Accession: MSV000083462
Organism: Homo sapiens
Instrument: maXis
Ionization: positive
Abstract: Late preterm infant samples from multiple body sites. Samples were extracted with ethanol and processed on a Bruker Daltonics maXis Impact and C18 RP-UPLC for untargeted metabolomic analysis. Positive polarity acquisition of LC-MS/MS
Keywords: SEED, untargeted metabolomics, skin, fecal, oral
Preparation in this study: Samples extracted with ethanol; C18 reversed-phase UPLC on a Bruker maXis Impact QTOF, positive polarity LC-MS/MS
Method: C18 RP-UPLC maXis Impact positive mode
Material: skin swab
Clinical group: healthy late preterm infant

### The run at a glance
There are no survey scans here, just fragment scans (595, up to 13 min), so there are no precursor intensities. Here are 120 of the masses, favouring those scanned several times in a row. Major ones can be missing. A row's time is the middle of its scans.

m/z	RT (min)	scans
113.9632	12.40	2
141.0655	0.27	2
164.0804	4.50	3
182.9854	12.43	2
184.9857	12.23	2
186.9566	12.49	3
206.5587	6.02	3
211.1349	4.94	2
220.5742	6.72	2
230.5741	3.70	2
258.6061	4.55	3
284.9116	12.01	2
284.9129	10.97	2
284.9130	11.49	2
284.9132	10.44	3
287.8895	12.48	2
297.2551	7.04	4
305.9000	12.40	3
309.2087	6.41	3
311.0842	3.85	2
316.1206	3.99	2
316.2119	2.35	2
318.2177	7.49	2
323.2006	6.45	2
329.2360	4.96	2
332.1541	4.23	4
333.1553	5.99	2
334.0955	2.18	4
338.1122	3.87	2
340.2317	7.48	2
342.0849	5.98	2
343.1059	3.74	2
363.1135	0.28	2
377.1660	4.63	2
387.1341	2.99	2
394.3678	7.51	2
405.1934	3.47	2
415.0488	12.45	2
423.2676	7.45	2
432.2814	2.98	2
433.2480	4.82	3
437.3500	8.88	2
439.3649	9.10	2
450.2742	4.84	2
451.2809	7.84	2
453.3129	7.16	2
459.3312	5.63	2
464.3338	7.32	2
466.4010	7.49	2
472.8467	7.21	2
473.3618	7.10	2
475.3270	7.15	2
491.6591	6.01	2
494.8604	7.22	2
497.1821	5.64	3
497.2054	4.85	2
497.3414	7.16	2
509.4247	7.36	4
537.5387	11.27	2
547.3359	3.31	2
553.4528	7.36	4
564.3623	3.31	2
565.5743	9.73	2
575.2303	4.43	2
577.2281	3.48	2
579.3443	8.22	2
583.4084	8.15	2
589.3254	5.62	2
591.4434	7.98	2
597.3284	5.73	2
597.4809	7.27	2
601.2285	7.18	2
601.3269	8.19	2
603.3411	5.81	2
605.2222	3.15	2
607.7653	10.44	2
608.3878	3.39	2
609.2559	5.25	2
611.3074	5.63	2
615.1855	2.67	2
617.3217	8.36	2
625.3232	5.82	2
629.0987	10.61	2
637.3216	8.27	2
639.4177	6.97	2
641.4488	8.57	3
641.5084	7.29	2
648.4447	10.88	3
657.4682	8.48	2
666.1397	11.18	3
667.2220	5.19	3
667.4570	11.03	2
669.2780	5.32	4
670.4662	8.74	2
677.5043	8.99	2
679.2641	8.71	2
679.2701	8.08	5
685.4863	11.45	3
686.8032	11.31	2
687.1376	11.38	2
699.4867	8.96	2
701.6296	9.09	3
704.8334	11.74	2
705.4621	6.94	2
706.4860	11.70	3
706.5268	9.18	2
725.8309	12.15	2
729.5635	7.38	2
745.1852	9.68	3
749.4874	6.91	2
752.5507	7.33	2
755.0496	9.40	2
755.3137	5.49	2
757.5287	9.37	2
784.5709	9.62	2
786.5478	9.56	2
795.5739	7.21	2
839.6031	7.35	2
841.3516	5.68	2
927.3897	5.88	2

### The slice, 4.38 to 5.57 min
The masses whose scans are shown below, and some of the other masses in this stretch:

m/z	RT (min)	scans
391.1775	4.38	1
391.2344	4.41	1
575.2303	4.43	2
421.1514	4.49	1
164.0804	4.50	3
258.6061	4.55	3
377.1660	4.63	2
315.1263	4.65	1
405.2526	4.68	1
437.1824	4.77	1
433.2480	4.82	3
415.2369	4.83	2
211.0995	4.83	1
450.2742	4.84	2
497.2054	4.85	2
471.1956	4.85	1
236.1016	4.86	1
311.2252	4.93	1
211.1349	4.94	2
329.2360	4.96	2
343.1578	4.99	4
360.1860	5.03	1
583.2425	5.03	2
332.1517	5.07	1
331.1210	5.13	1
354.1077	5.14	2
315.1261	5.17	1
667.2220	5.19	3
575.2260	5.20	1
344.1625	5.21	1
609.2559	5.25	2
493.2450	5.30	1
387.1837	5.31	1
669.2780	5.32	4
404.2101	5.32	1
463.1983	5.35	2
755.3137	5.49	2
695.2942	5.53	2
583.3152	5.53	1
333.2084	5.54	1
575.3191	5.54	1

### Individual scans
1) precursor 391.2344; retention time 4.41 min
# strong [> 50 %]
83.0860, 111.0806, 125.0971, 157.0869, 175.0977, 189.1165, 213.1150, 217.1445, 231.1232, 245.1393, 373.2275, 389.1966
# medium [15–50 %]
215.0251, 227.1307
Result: Tentative composition C19H35O8+.
Assigned peaks:
m/z 83.0860 C6H11+
m/z 111.0806 C7H11O+
m/z 125.0971 C8H13O+
m/z 157.0869 C8H13O3+
m/z 175.0977 C8H15O4+
m/z 213.1150 C11H17O4+
m/z 217.1445 C11H21O4+
m/z 227.1307 C12H19O4+
m/z 231.1232 C11H19O5+
m/z 245.1393 C12H21O5+

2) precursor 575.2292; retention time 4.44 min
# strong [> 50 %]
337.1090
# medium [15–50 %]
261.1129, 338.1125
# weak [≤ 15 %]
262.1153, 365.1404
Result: Tentative composition C31H36NaO9+. (p = 0.60)

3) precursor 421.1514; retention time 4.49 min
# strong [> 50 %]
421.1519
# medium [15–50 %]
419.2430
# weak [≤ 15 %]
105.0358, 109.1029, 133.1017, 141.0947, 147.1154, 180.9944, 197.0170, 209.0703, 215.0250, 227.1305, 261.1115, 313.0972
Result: Tentative composition C19H26NaO9+. A better scan would help confirm this.

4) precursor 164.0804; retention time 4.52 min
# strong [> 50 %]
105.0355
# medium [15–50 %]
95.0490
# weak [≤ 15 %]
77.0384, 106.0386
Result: The ion is C10H11O2+. The selected precursor is its M+1 isotope peak. (p = 0.96)

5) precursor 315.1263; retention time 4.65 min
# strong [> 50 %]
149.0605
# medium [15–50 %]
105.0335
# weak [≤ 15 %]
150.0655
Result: Tentatively Diethylene glycol dibenzoate, O=C(OCCOCCOC(=O)c1ccccc1)c1ccccc1 (C18H18O5, [M+H]+). (p = 0.56).
Assigned peaks:
m/z 105.0335 C7H5O+
m/z 149.0605 C9H9O2+
Chance of each structure for C18H18O5 [M+H]+:
Diethylene glycol dibenzoate, O=C(OCCOCCOC(=O)c1ccccc1)c1ccccc1: 0.56
something else: 0.44

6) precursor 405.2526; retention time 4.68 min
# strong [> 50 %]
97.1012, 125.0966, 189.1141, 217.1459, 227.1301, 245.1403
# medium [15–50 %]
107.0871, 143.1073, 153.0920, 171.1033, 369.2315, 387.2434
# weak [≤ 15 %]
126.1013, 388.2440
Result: Tentative composition C20H37O8+.
Assigned peaks:
m/z 97.1012 C7H13+
m/z 107.0871 C8H11+
m/z 125.0966 C8H13O+
m/z 143.1073 C8H15O2+
m/z 153.0920 C9H13O2+
m/z 171.1033 C9H15O3+
m/z 189.1141 C9H17O4+
m/z 217.1459 C11H21O4+
m/z 227.1301 C12H19O4+
m/z 245.1403 C12H21O5+
m/z 369.2315 C20H33O6+ (2 H2O lost)

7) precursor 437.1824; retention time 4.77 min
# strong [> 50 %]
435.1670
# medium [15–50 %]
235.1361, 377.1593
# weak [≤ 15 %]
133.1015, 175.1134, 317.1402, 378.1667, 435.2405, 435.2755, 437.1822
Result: Tentative composition C20H30NaO9+. A better scan would help confirm this. Some main peaks are unassigned, so the spectrum may be mixed.

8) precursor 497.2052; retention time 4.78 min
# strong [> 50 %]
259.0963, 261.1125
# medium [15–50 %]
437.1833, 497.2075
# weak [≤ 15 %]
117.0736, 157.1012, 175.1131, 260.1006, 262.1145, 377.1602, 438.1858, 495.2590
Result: Likely formula C22H34O11 ([M+Na]+, ion C22H34NaO11+). A better scan would help confirm this. (p = 0.85).
Assigned peaks:
m/z 157.1012 C12H13+
m/z 175.1131 C12H15O+

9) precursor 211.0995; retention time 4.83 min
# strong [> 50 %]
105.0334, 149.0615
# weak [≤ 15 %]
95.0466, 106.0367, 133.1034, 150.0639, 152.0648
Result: [M+H]+ of C11H14O4, probably 2-(2-Hydroxyethoxy)ethyl benzoate, O=C(OCCOCCO)c1ccccc1. (p = 0.75). Class: Benzene and substituted derivatives.
Assigned peaks:
m/z 105.0334 C7H5O+ benzoyl
m/z 149.0615 C9H9O2+ (C2H6O2 lost)
Chance of each structure for C11H14O4 [M+H]+:
2-(2-Hydroxyethoxy)ethyl benzoate, O=C(OCCOCCO)c1ccccc1: 0.75
something else: 0.25

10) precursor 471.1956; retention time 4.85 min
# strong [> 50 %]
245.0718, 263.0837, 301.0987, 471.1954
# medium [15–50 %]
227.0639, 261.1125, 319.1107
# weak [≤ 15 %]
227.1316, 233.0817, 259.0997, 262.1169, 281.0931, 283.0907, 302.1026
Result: Tentative composition C24H32NaO8+. A better scan would help confirm this. Some main peaks are unassigned, so the spectrum may be mixed.

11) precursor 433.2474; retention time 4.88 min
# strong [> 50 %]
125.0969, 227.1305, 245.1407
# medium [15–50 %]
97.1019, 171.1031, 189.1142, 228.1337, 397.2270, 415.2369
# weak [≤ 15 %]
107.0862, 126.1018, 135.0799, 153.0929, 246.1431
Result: Likely magnesium adduct ion: MgC18H39N3O5S+. (p = 0.54)

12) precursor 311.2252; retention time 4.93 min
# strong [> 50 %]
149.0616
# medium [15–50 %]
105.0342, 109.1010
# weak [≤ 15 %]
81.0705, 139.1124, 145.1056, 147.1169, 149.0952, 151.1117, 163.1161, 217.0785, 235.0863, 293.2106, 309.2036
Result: Tentative composition C18H31O4+. A better scan would help confirm this. (p = 0.73).
Assigned peaks:
m/z 81.0705 C6H9+
m/z 105.0342 C7H5O+
m/z 109.1010 C8H13+
m/z 139.1124 C9H15O+
m/z 147.1169 C11H15+
m/z 149.0616 C9H9O2+
m/z 149.0952 C10H13O+
m/z 151.1117 C10H15O+
m/z 293.2106 C18H29O3+ (H2O lost)

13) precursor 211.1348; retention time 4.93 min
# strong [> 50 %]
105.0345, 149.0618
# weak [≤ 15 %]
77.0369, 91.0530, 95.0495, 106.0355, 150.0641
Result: Tentative composition C12H19O3+. A better scan would help confirm this. (p = 0.85).
Assigned peaks:
m/z 77.0369 C6H5+
m/z 91.0530 C7H7+
m/z 95.0495 C6H7O+
m/z 105.0345 C7H5O+
m/z 149.0618 C9H9O2+

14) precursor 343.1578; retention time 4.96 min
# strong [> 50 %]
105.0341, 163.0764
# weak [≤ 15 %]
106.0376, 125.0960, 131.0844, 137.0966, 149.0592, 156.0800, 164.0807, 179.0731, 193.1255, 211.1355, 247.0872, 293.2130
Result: [M+H]+ of C20H22O5; a weak lead is Di(propylene glycol) dibenzoate, CC(COCC(C)OC(=O)c1ccccc1)OC(=O)c1ccccc1 or something close to it. A better scan would help confirm this. (p = 0.60).
Assigned peaks:
m/z 105.0341 C7H5O+
m/z 125.0960 C8H13O+
m/z 131.0844 C10H11+
m/z 137.0966 C9H13O+
m/z 149.0592 C9H9O2+
m/z 163.0764 C10H11O2+
m/z 211.1355 C12H19O3+
Chance of each structure for C20H22O5 [M+H]+:
Di(propylene glycol) dibenzoate, CC(COCC(C)OC(=O)c1ccccc1)OC(=O)c1ccccc1: 0.39
2-(2-benzoyloxypropoxy)propyl benzoate, CC(COC(=O)c1ccccc1)OCC(C)OC(=O)c1ccccc1: 0.23
3-(3-benzoyloxypropoxy)propyl benzoate, O=C(OCCCOCCCOC(=O)c1ccccc1)c1ccccc1: 0.09
3-(2-benzoyloxypropoxy)propyl benzoate, CC(COCCCOC(=O)c1ccccc1)OC(=O)c1ccccc1: 0.03
something else: 0.26

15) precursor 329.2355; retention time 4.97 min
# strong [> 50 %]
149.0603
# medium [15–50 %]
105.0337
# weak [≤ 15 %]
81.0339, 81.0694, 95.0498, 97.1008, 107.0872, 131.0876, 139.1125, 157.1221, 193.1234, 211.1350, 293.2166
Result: Tentatively the lipid FA 18:2;O3 (C18H32O5, [M+H]+). (p = 0.57).
Assigned peaks:
m/z 81.0339 C5H5O+
m/z 81.0694 C6H9+
m/z 95.0498 C6H7O+
m/z 97.1008 C7H13+
m/z 105.0337 C7H5O+
m/z 107.0872 C8H11+
m/z 131.0876 C10H11+
m/z 139.1125 C9H15O+
m/z 149.0603 C9H9O2+
m/z 157.1221 C9H17O2+
m/z 211.1350 C12H19O3+

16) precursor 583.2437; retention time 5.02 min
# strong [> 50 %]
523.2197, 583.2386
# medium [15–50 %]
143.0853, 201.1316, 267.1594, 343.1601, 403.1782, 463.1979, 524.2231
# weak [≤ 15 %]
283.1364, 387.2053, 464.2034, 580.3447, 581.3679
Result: Tentative composition C26H40NaO13+. A better scan would help confirm this. (p = 0.71).
Assigned peaks:
m/z 343.1601 C13H27O10+
m/z 387.2053 C19H31O8+
m/z 583.2386 precursor

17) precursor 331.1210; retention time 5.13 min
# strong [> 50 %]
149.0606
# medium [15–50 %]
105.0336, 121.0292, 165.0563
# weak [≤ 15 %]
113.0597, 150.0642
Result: Likely formula C18H18O6 ([M+H]+, ion C18H19O6+). (p = 0.90). Class: Benzene and substituted derivatives. A better scan would help confirm this.
Assigned peaks:
m/z 105.0336 C7H5O+
m/z 113.0597 C6H9O2+
m/z 121.0292 C7H5O2+
m/z 149.0606 C9H9O2+
m/z 165.0563 C9H9O3+
Chance of each structure for C18H18O6 [M+H]+:
O=C(OCCOCCOC(=O)c1ccc(O)cc1)c1ccccc1 (in silico): 0.14
O=C(OCCOCCOC(=O)c1ccccc1O)c1ccccc1 (in silico): 0.05
something else: 0.81

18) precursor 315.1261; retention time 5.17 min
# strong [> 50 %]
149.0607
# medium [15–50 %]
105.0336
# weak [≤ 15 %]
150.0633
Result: [M+H]+ of C18H18O5; probably Diethylene glycol dibenzoate, O=C(OCCOCCOC(=O)c1ccccc1)c1ccccc1 or a near isomer. (p = 0.89).
Assigned peaks:
m/z 105.0336 C7H5O+
m/z 149.0607 C9H9O2+
Chance of each structure for C18H18O5 [M+H]+:
Diethylene glycol dibenzoate, O=C(OCCOCCOC(=O)c1ccccc1)c1ccccc1: 0.48
something else: 0.52

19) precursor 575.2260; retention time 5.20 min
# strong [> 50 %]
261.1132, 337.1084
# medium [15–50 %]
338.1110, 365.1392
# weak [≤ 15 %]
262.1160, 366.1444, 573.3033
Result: Tentative composition C31H36NaO9+. (p = 0.60)

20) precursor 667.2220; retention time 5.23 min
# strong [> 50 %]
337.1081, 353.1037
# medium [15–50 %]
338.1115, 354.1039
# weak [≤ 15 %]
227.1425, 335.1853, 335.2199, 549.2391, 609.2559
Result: Formula candidates: C31H39O16+, score 0.56; C29H40NaO16+, score 0.12. Top candidate: [M+H]+ of C31H38O16. Under C31H39O16+: fragments: 549.2391 C28H37O11+, 353.1037 C20H17O6+, 337.1081 C20H17O5+, 335.2199 C20H31O4+, 335.1853 C19H27O5+, 227.1425 C16H19O+.

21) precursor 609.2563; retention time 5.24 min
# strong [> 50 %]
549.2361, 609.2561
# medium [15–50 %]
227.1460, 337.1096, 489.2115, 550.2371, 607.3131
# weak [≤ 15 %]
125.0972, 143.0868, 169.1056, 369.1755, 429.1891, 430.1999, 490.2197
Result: Likely formula C28H42O13 ([M+Na]+, ion C28H42NaO13+). A better scan would help confirm this. (p = 0.90).
Assigned peaks:
m/z 125.0972 C8H13O+
m/z 143.0868 C11H11+
m/z 227.1460 C16H19O+
m/z 369.1755 C15H29O10+
m/z 429.1891 C22H30NaO7+
m/z 609.2561 precursor

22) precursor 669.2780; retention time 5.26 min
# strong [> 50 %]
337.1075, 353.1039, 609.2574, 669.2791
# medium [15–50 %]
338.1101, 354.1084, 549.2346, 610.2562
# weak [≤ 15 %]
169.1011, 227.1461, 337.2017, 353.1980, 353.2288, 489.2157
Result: Tentative composition C30H46NaO15+. A better scan would help confirm this. (p = 0.70).
Assigned peaks:
m/z 169.1011 C13H13+
m/z 227.1461 C16H19O+
m/z 669.2791 precursor

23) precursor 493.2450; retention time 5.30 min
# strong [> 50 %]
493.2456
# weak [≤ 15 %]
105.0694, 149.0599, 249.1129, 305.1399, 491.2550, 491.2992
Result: Tentative composition C24H38NaO9+. A better scan would help confirm this. (p = 0.58).
Assigned peaks:
m/z 149.0599 C9H9O2+
m/z 493.2456 precursor

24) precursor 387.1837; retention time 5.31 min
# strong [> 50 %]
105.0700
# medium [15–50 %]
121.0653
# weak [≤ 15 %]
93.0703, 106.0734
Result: Tentatively Cc1ccc(C2OC3COC(c4ccc(C)cc4)OC3C(C(O)CO)O2)cc1 (C22H26O6, [M+H]+). (p = 0.51).
Assigned peaks:
m/z 93.0703 C7H9+
m/z 105.0700 C8H9+
m/z 121.0653 C8H9O+
Chance of each structure for C22H26O6 [M+H]+:
Cc1ccc(C2OC3COC(c4ccc(C)cc4)OC3C(C(O)CO)O2)cc1: 0.51
Cc1ccc(C2OCC(C3OC(c4ccc(C)cc4)OC3C(O)CO)O2)cc1: 0.05
Cc1ccc(C2OCC(C(O)C(O)C3COC(c4ccc(C)cc4)O3)O2)cc1: 0.04
something else: 0.40

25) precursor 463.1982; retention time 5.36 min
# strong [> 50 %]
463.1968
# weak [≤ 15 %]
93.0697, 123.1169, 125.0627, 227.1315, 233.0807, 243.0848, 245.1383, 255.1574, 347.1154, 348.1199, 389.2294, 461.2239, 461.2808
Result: Tentative composition C22H32NaO9+. (p = 0.80).
Assigned peaks:
m/z 93.0697 C7H9+
m/z 123.1169 C9H15+
m/z 463.1968 precursor

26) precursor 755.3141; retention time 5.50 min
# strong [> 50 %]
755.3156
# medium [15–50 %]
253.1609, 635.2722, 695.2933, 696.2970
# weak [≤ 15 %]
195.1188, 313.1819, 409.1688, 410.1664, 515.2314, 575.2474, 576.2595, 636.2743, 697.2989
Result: Mass differences fit C2H4O2 to 695.2933, C6H12O6 to 575.2474.

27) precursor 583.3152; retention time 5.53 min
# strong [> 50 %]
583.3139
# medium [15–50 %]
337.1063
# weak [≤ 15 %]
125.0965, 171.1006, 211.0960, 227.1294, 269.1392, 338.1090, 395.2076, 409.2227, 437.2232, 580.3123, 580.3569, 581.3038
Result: Tentative composition C28H48NaO11+. A better scan would help confirm this.

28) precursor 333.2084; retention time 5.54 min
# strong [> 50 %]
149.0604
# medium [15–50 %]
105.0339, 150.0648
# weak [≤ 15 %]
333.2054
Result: Tentative composition C20H29O4+. A better scan would help confirm this. (p = 0.81).
Assigned peaks:
m/z 105.0339 C7H5O+
m/z 149.0604 C9H9O2+
m/z 333.2054 precursor

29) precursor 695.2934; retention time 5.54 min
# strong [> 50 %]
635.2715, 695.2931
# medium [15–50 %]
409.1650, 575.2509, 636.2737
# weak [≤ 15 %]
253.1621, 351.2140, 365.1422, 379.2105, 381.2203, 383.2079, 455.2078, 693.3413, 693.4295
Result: Likely formula C32H48O15 ([M+Na]+, ion C32H48NaO15+). A better scan would help confirm this. (p = 0.71)

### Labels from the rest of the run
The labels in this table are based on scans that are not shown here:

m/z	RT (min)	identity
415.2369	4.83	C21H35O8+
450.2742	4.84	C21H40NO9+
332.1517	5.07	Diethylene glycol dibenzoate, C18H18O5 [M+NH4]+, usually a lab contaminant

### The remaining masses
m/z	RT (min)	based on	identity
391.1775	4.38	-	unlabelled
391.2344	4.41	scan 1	tentatively C19H35O8+
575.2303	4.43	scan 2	tentatively C31H36NaO9+
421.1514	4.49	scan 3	tentatively C19H26NaO9+
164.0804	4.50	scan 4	perhaps an isotope peak of C10H11O2+
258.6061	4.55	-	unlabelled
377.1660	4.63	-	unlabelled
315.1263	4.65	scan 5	tentatively Diethylene glycol dibenzoate, C18H18O5 [M+H]+, usually a lab contaminant
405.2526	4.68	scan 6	tentatively C20H37O8+
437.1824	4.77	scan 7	tentatively C20H30NaO9+ (the spectrum may be mixed)
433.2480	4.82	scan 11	probably a magnesium adduct ion
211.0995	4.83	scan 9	likely 2-(2-Hydroxyethoxy)ethyl benzoate, C11H14O4 [M+H]+, usually a lab contaminant
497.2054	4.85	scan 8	probably C22H34O11 [M+Na]+
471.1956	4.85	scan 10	tentatively C24H32NaO8+ (the spectrum may be mixed)
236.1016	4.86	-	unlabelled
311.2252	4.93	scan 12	tentatively C18H31O4+
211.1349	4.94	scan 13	tentatively C12H19O3+
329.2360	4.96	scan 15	tentatively FA 18:2;O3, C18H32O5 [M+H]+
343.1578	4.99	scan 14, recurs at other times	tentatively Di(propylene glycol) dibenzoate or an isomer, C20H22O5 [M+H]+, usually a lab contaminant (perhaps background, or a peak's tail)
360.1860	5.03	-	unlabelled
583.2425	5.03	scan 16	tentatively C26H40NaO13+
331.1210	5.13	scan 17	probably C18H18O6 [M+H]+
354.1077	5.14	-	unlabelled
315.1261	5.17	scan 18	likely Diethylene glycol dibenzoate or an isomer, C18H18O5 [M+H]+, usually a lab contaminant
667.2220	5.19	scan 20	unlabelled
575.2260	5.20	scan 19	tentatively C31H36NaO9+
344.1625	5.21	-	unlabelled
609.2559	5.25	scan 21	probably C28H42O13 [M+Na]+
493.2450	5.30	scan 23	tentatively C24H38NaO9+
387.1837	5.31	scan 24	tentatively Cc1ccc(C2OC3COC(c4ccc(C)cc4)OC3C(C(O)CO)O2)cc1, C22H26O6 [M+H]+
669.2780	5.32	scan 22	tentatively C30H46NaO15+
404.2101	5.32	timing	probably [M+NH4]+ of the molecule that gives 387.1837 (C22H26O6)
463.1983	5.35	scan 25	tentatively C22H32NaO9+
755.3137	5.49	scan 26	unlabelled
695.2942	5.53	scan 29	probably C32H48O15 [M+Na]+
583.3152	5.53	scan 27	tentatively C28H48NaO11+
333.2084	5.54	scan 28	tentatively C20H29O4+
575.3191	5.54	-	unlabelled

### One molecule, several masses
- At 5.31 min, 2 masses probably come from one molecule, tentatively Cc1ccc(C2OC3COC(c4ccc(C)cc4)OC3C(C(O)CO)O2)cc1 (C22H26O6): 387.1837 [M+H]+ and 404.2101 [M+NH4]+.